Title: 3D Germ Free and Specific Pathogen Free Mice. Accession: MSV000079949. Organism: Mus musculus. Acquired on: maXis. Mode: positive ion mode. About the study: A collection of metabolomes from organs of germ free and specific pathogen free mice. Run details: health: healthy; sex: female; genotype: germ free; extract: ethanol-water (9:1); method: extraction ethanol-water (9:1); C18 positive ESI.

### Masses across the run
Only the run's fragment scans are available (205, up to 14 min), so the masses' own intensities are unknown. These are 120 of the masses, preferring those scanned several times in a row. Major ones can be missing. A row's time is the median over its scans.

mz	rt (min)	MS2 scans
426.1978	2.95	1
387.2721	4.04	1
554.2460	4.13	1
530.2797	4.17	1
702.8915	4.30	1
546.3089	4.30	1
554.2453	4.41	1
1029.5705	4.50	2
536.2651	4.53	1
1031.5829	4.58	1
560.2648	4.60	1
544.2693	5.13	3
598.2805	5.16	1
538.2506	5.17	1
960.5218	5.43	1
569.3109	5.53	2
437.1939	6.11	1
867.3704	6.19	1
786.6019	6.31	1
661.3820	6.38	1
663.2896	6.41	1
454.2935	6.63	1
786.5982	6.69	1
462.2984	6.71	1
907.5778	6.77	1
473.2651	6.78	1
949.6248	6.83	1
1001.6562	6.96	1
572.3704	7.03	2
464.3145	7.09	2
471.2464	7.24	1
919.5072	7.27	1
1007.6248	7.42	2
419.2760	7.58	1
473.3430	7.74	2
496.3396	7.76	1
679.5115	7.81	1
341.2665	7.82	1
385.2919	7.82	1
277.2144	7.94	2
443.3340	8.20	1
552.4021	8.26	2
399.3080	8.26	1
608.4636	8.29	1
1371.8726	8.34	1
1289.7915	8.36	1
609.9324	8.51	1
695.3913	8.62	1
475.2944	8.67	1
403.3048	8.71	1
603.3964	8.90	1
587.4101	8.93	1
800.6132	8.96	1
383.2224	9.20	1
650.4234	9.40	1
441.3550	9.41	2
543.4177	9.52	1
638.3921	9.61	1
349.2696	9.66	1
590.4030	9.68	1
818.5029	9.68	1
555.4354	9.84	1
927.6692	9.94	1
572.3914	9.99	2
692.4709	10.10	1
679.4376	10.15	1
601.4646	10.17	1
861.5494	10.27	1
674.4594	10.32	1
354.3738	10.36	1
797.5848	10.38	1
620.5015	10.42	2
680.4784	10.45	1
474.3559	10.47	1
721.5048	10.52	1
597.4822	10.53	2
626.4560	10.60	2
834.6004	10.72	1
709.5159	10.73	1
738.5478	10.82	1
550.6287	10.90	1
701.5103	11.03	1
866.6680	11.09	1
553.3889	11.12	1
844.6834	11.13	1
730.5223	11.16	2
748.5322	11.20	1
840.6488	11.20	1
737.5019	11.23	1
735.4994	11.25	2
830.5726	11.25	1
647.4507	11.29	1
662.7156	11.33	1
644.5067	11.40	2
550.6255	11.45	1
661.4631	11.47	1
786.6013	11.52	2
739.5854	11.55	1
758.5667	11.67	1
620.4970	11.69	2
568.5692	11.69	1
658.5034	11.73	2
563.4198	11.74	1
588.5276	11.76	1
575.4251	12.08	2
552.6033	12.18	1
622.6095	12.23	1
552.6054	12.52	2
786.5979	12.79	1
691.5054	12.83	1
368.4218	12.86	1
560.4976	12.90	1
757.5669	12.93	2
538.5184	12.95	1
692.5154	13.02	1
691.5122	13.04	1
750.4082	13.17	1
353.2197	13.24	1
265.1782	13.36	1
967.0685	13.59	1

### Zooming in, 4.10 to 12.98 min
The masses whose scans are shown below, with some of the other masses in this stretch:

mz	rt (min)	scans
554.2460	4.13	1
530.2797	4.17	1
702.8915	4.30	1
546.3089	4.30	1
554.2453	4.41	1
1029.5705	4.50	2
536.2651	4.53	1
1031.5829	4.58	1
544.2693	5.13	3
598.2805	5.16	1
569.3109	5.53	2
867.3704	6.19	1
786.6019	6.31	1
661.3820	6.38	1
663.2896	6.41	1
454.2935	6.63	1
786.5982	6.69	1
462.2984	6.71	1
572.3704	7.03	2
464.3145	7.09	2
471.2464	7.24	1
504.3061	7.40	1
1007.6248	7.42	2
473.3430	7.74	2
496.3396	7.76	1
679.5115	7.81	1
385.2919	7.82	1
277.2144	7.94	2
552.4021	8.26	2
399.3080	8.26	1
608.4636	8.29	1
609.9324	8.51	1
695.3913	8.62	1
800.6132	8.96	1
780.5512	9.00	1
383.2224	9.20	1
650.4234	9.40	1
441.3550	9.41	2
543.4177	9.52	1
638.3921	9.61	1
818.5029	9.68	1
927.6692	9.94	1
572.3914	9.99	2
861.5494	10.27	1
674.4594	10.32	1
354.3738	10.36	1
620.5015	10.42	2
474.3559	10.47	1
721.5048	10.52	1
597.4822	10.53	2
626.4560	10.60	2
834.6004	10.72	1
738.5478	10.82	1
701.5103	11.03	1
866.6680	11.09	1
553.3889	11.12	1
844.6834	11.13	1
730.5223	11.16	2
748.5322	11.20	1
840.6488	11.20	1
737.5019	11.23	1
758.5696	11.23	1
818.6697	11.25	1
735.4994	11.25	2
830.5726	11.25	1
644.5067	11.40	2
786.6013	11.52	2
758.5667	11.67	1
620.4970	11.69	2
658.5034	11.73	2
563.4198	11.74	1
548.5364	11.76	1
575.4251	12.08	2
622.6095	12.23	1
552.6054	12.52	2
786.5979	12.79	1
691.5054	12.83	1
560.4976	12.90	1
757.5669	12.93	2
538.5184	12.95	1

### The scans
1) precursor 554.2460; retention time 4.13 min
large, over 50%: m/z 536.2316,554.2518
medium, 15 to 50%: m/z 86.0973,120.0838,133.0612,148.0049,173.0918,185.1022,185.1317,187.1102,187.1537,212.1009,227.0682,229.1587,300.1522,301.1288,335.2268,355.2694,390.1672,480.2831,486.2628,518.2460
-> Small ions: 173.0918 C7H13N2O3+, 86.0973 C5H12N+. Commonly read as 86.0973 (leucine or isoleucine immonium), though other structures fit.

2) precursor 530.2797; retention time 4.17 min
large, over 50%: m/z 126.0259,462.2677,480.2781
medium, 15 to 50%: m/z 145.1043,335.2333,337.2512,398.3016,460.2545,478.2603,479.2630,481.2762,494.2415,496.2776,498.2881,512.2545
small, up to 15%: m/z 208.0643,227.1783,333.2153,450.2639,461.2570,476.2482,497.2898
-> Neutral losses: 3 H2O to 476.2482.

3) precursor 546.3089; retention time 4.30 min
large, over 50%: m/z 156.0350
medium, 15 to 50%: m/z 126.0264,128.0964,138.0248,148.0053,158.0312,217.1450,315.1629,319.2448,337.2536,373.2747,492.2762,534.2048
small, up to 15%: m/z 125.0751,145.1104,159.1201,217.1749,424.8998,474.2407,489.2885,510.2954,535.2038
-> Tentative composition C27H48NO8S+.

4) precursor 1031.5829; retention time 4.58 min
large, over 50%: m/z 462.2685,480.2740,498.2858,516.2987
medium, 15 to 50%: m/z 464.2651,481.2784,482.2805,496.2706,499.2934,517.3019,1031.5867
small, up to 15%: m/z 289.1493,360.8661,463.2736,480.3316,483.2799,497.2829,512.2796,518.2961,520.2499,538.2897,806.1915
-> The ion is C52H91N2O14S2+. This scan alone may not settle the call.
Peak formulas, by exact mass:
- m/z 1031.5867 precursor
- m/z 512.2796 C33H38NO4+
- m/z 289.1493 C17H23NOS+•

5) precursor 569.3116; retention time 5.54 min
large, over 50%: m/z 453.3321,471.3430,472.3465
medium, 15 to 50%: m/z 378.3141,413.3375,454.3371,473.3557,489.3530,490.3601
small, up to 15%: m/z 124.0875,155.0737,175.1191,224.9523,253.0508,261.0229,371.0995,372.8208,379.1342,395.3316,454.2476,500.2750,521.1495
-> Likely formula C28H50O8S ([M+Na]+, ion C28H50NaO8S+).

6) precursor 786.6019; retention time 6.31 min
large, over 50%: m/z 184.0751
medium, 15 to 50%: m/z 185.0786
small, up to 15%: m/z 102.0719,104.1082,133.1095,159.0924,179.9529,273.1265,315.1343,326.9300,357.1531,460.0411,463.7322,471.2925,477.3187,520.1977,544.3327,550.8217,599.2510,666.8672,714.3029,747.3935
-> Tentative composition C44H85NO8P+. Class: Glycerophospholipids.
Peak formulas, by exact mass:
- m/z 315.1343 C15H24O5P+
- m/z 184.0751 C12H10NO+

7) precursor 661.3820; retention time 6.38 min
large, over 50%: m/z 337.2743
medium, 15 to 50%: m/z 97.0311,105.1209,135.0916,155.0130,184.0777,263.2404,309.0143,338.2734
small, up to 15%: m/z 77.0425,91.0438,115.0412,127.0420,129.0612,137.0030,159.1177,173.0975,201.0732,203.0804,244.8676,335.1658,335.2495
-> Neutral losses: C12H20O10 to 337.2743. Small ions: 159.1177 C12H15+, 135.0916 C8H11N2+.

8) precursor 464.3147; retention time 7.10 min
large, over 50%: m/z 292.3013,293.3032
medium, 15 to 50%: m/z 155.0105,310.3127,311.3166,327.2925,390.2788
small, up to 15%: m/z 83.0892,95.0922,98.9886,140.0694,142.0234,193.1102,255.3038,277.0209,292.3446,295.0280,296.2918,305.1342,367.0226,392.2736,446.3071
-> Tentatively the lipid LPE O-18:2 (C23H46NO6P, [M+H]+).

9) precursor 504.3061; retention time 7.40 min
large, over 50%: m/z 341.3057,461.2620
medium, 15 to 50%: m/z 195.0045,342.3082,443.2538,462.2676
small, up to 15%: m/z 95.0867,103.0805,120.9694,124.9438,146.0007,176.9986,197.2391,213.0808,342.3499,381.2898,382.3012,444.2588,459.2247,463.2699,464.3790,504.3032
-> C23H48NO7P, [M+Na]+: LPE 18:0 or an isomer (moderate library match). Belongs to lysophosphatidylethanolamine.
Peak formulas, by exact mass:
- m/z 504.3032 precursor
- m/z 461.2620 C21H43NaO7P+
- m/z 443.2538 C21H41NaO6P+
- m/z 341.3057 C21H41O3+
- m/z 146.0007 C4H5NO3P+
- m/z 120.9694 C2H2O4P+

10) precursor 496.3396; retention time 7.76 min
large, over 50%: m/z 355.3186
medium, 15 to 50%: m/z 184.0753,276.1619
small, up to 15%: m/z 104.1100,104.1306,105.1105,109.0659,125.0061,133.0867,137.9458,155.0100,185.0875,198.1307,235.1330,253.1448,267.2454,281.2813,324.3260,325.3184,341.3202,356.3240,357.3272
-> Tentative composition C24H51NO7P+. Class: Glycerophospholipids.
Peak formulas, by exact mass:
- m/z 355.3186 C22H43O3+
- m/z 324.3260 C21H42NO+
- m/z 253.1448 C14H21O4+
- m/z 235.1330 C14H19O3+
- m/z 184.0753 C12H10NO+
- m/z 155.0100 C3H8O5P+

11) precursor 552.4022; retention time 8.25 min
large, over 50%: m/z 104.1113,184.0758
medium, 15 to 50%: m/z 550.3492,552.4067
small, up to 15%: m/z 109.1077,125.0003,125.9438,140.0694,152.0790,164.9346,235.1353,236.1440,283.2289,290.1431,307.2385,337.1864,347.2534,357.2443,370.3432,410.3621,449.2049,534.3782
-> Tentatively the lipid LPC 20:0 (C28H58NO7P, [M+H]+).

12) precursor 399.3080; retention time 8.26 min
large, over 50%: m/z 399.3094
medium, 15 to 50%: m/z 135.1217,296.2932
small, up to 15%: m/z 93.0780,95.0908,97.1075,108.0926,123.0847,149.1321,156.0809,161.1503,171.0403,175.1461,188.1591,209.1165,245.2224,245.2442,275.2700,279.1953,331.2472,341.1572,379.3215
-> Neutral losses: C5H8 to 331.2472. Small ions: 156.0809 C11H10N+, 149.1321 C11H17+.

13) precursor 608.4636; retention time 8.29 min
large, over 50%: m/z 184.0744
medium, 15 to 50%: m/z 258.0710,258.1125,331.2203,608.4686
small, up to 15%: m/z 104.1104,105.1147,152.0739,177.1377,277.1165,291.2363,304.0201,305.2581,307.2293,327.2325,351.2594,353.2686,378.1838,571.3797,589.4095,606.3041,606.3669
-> Tentative composition C32H67NO7P+.

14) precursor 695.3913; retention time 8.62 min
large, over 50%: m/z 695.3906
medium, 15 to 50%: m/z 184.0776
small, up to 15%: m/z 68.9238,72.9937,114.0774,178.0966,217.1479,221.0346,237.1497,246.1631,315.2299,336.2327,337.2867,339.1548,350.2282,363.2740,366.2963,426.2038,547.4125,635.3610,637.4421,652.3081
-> Tentative composition C39H60KO8+. Another ion of the same compound would help confirm this.

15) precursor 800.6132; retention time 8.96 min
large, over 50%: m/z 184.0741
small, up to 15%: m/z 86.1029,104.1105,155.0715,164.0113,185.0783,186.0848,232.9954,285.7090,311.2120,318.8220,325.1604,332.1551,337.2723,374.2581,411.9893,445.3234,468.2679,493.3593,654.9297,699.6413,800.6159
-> Tentative composition C45H87NO8P+. Class: Glycerophospholipids.
Peak formulas, by exact mass:
- m/z 800.6159 precursor
- m/z 337.2723 C21H37O3+
- m/z 184.0741 C5H15NO4P+
- m/z 164.0113 C4H7NO4P+

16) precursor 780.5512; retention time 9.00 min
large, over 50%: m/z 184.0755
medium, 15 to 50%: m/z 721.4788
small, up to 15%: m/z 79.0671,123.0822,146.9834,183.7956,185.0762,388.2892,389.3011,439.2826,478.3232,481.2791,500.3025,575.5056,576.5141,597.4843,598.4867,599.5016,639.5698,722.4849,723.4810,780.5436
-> Tentative composition C42H80NNaO8P+. Class: Glycerophospholipids.
Peak formulas, by exact mass:
- m/z 780.5436 precursor
- m/z 721.4788 C39H71NaO8P+
- m/z 639.5698 C41H76NaO3+
- m/z 389.3011 C23H42NaO3+
- m/z 184.0755 C12H10NO+
- m/z 146.9834 C4H4O4P+

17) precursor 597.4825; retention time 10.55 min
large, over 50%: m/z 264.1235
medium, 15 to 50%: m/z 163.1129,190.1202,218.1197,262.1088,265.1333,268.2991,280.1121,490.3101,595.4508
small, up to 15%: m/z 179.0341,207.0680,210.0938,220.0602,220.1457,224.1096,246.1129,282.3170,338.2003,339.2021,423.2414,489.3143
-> Tentative composition C34H65N2O6+. Another ion of the same compound would help confirm this.

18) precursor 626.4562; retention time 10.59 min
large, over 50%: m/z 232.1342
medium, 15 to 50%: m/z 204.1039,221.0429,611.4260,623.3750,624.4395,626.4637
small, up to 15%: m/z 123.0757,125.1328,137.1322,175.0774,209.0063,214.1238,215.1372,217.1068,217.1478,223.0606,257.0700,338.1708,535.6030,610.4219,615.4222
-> Small ions: 137.1322 C10H17+, 125.1328 C9H17+.

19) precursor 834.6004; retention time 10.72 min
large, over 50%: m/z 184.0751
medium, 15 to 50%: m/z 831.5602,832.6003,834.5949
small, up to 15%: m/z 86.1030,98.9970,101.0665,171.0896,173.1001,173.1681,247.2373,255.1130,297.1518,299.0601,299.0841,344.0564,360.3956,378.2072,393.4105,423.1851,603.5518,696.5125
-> Likely formula C48H84NO8P ([M+H]+, ion C48H85NO8P+).
Peak formulas, by exact mass:
- m/z 834.5949 precursor
- m/z 603.5518 C43H71O+
- m/z 393.4105 C27H53O+
- m/z 378.2072 C24H28NO3+
- m/z 297.1518 C22H19N+•
- m/z 255.1130 C13H20O3P+
- m/z 184.0751 C12H10NO+

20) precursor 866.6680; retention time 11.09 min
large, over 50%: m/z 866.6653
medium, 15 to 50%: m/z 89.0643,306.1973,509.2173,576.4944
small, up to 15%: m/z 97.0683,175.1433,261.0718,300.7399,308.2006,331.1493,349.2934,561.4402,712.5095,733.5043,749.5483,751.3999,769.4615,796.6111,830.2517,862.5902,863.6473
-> The ion is C48H93NNaO10+. Another ion of the same compound would help confirm this.

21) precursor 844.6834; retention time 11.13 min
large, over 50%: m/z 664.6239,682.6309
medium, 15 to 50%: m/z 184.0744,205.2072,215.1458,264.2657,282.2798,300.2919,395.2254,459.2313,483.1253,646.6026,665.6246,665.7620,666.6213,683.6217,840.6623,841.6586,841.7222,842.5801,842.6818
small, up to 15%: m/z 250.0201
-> Likely formula C48H93NO10 ([M+H]+, ion C48H94NO10+).

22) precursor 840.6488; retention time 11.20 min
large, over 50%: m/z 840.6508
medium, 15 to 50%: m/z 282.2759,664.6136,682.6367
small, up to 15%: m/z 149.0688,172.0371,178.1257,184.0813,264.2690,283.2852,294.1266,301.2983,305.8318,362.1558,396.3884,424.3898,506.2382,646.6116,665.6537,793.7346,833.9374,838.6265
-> Probably HexCer 40:0;O4, C46H91NO10, as [M+Na]+. Another ion of the same compound would help confirm this.
Peak formulas, by exact mass:
- m/z 840.6508 precursor
- m/z 682.6367 C42H84NO5+
- m/z 665.6537 C45H86NaO+
- m/z 264.2690 C18H34N+
- m/z 184.0813 C5H14NO6+

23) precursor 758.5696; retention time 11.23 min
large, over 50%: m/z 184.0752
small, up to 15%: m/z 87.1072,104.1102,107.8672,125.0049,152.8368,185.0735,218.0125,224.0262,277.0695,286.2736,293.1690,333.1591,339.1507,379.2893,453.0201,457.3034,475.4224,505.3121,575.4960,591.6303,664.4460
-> Likely formula C42H80NO8P ([M+H]+, ion C42H81NO8P+). Class: Glycerophospholipids.
Peak formulas, by exact mass:
- m/z 286.2736 C17H36NO2+
- m/z 184.0752 C12H10NO+

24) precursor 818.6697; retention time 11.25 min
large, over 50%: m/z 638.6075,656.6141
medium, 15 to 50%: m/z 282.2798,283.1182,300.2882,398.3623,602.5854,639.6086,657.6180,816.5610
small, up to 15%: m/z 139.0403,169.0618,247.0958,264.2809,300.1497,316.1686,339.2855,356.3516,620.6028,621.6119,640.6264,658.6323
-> Comes out with scan 22, and the two masses fit one molecule, C46H91NO10, as [M+Na]+ there and [M+H]+ here. So this ion is probably C46H92NO10+.
Peak formulas, by exact mass:
- m/z 658.6323 C40H84NO5+
- m/z 657.6180 C44H81O3+
- m/z 656.6141 C44H80O3+•
- m/z 640.6264 C40H82NO4+
- m/z 638.6075 C40H80NO4+
- m/z 398.3623 C24H48NO3+
- m/z 356.3516 C22H46NO2+
- m/z 300.2882 C18H38NO2+
- m/z 283.1182 C14H19O6+
- m/z 282.2798 C18H36NO+
- m/z 247.0958 C14H15O4+

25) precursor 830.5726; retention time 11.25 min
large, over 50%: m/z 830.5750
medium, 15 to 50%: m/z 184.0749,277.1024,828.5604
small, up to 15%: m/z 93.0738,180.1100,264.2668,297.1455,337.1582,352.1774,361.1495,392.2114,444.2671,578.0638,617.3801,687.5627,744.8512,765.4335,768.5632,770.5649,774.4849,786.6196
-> PC 40:8, C48H80NO8P, [M+H]+; phosphatidylcholine by its class-specific fragments.
Peak formulas, by exact mass:
- m/z 830.5750 precursor
- m/z 617.3801 C35H56NO6P+•
- m/z 297.1455 C12H26O6P+
- m/z 277.1024 C22H13+
- m/z 184.0749 C12H10NO+

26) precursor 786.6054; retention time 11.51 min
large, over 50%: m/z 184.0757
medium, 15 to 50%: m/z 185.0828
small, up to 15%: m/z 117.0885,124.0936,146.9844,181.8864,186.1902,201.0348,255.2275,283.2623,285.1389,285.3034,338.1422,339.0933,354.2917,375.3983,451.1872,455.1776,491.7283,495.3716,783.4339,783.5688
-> Tentative composition C44H85NO8P+. This scan alone may not settle the call.
Peak formulas, by exact mass:
- m/z 375.3983 C27H51+
- m/z 283.2623 C18H35O2+
- m/z 185.0828 C12H11NO+•
- m/z 184.0757 C12H10NO+
- m/z 146.9844 C4H4O4P+

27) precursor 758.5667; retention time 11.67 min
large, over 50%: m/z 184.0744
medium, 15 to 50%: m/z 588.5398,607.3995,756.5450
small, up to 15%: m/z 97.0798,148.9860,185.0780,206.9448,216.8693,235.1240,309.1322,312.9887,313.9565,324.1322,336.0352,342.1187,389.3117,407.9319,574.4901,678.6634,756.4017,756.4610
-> Likely formula C42H80NO8P ([M+H]+, ion C42H81NO8P+).

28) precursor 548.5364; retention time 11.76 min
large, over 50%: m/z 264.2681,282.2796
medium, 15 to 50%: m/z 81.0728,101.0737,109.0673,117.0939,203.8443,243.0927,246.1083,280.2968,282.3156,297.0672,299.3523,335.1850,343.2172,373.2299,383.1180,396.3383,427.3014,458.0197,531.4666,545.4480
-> The fragments point to ceramide: Cer 18:1;O2/18:0, C36H71NO3, [M+H-H2O]+.
Peak formulas, by exact mass:
- m/z 282.3156 C19H40N+
- m/z 282.2796 C18H36NO+
- m/z 264.2681 C18H34N+

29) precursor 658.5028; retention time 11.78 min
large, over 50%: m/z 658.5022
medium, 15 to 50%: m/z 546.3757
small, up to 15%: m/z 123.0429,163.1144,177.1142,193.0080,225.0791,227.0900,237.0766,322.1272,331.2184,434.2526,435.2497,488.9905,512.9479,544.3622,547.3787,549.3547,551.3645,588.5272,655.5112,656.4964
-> Tentative formulas, best first: C40H68NO6+ 0.32.

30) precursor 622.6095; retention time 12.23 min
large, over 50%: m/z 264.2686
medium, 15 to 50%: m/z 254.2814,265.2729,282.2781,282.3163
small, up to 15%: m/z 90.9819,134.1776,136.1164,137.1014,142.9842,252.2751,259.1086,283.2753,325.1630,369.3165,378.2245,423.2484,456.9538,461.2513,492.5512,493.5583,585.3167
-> Fragments are those of a ceramide. Mass fits Cer 18:1;O2/22:0, C40H79NO3, as [M+H]+.
Peak formulas, by exact mass:
- m/z 492.5512 C34H70N+
- m/z 282.3163 C19H40N+
- m/z 282.2781 C18H36NO+
- m/z 264.2686 C18H34N+

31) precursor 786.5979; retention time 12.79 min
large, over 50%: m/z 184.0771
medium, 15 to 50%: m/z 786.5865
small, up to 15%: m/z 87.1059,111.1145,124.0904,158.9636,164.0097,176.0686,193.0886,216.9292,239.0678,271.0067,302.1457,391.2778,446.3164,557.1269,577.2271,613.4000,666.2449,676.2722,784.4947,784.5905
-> Tentative composition C44H85NO8P+.

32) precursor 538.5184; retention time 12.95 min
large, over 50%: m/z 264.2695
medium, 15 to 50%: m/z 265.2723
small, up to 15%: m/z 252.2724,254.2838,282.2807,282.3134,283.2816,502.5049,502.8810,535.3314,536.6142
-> [M+H]+ of Cer 18:1;O2/16:0, C34H67NO3 (rule-based lipid annotation).
Peak formulas, by exact mass:
- m/z 282.2807 C18H36NO+
- m/z 264.2695 C18H34N+
- m/z 254.2838 C17H36N+

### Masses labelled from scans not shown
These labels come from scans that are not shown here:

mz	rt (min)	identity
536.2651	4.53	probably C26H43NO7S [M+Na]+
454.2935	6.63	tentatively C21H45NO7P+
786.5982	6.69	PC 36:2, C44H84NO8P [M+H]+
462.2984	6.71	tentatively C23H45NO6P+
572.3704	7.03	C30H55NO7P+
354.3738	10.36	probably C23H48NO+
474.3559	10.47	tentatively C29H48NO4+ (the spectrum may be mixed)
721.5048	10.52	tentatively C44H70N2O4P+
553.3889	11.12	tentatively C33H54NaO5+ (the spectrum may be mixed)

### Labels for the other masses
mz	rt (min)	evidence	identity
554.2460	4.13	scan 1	unassigned
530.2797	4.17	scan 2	unassigned
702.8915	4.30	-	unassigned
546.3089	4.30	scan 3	tentatively C27H48NO8S+
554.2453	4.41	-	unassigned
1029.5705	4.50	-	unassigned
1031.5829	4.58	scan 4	probably C52H91N2O14S2+
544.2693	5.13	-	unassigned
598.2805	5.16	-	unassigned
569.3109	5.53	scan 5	probably C28H50O8S [M+Na]+
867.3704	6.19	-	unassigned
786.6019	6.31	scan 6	tentatively C44H85NO8P+
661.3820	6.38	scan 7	unassigned
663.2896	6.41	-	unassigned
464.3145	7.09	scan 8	tentatively LPE O-18:2, C23H46NO6P [M+H]+
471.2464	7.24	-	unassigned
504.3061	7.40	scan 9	tentatively LPE 18:0 or an isomer, C23H48NO7P [M+Na]+
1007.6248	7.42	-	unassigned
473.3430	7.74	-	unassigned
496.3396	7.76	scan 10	tentatively C24H51NO7P+
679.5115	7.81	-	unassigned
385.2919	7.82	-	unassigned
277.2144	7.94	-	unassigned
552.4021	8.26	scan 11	tentatively LPC 20:0, C28H58NO7P [M+H]+
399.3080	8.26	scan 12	unassigned
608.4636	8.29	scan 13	tentatively C32H67NO7P+
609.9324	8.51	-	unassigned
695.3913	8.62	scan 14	tentatively C39H60KO8+
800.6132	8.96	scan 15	tentatively C45H87NO8P+
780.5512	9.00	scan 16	tentatively C42H80NNaO8P+
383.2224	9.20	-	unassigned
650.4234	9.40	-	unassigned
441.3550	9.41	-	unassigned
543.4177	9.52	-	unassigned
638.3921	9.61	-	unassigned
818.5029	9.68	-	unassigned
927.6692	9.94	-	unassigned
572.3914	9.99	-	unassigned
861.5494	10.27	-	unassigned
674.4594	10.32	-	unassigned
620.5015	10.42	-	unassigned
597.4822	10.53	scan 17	tentatively C34H65N2O6+
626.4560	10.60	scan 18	unassigned
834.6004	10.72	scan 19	probably C48H84NO8P [M+H]+
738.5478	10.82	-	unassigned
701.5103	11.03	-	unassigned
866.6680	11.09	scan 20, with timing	probably [M+Na]+ of the molecule that gives 844.6834 (C48H93NO10)
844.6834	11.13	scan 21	probably C48H93NO10 [M+H]+
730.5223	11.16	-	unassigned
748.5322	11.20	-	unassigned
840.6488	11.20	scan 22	likely HexCer 40:0;O4, C46H91NO10 [M+Na]+
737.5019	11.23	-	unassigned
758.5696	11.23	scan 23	probably C42H80NO8P [M+H]+
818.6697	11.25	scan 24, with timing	probably [M+H]+ of the molecule that gives 840.6488 (likely HexCer 40:0;O4)
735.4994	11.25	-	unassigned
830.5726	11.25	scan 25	PC 40:8, C48H80NO8P [M+H]+
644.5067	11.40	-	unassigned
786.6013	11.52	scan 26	tentatively C44H85NO8P+
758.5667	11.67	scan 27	probably C42H80NO8P [M+H]+
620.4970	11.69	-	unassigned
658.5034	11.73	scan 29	unassigned
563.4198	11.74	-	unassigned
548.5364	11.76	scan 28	Cer 18:1;O2/18:0, C36H71NO3 [M+H-H2O]+
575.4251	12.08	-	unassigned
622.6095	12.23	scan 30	Cer 18:1;O2/22:0, C40H79NO3 [M+H]+
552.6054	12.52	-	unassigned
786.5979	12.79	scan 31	tentatively C44H85NO8P+
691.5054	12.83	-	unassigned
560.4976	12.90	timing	probably [M+Na]+ of the molecule that gives 538.5184 (Cer 18:1;O2/16:0)
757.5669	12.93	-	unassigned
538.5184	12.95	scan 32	Cer 18:1;O2/16:0, C34H67NO3 [M+H]+

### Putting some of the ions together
- At 11.13 min, 2 masses probably come from one molecule, C48H93NO10: 844.6834 [M+H]+ and 866.6680 [M+Na]+.
- At 11.20 min, 2 masses probably come from one molecule, likely HexCer 40:0;O4 (C46H91NO10): 840.6488 [M+Na]+ and 818.6697 [M+H]+.
- At 12.95 min, 2 masses probably come from one molecule, Cer 18:1;O2/16:0 (C34H67NO3): 538.5184 [M+H]+ and 560.4976 [M+Na]+.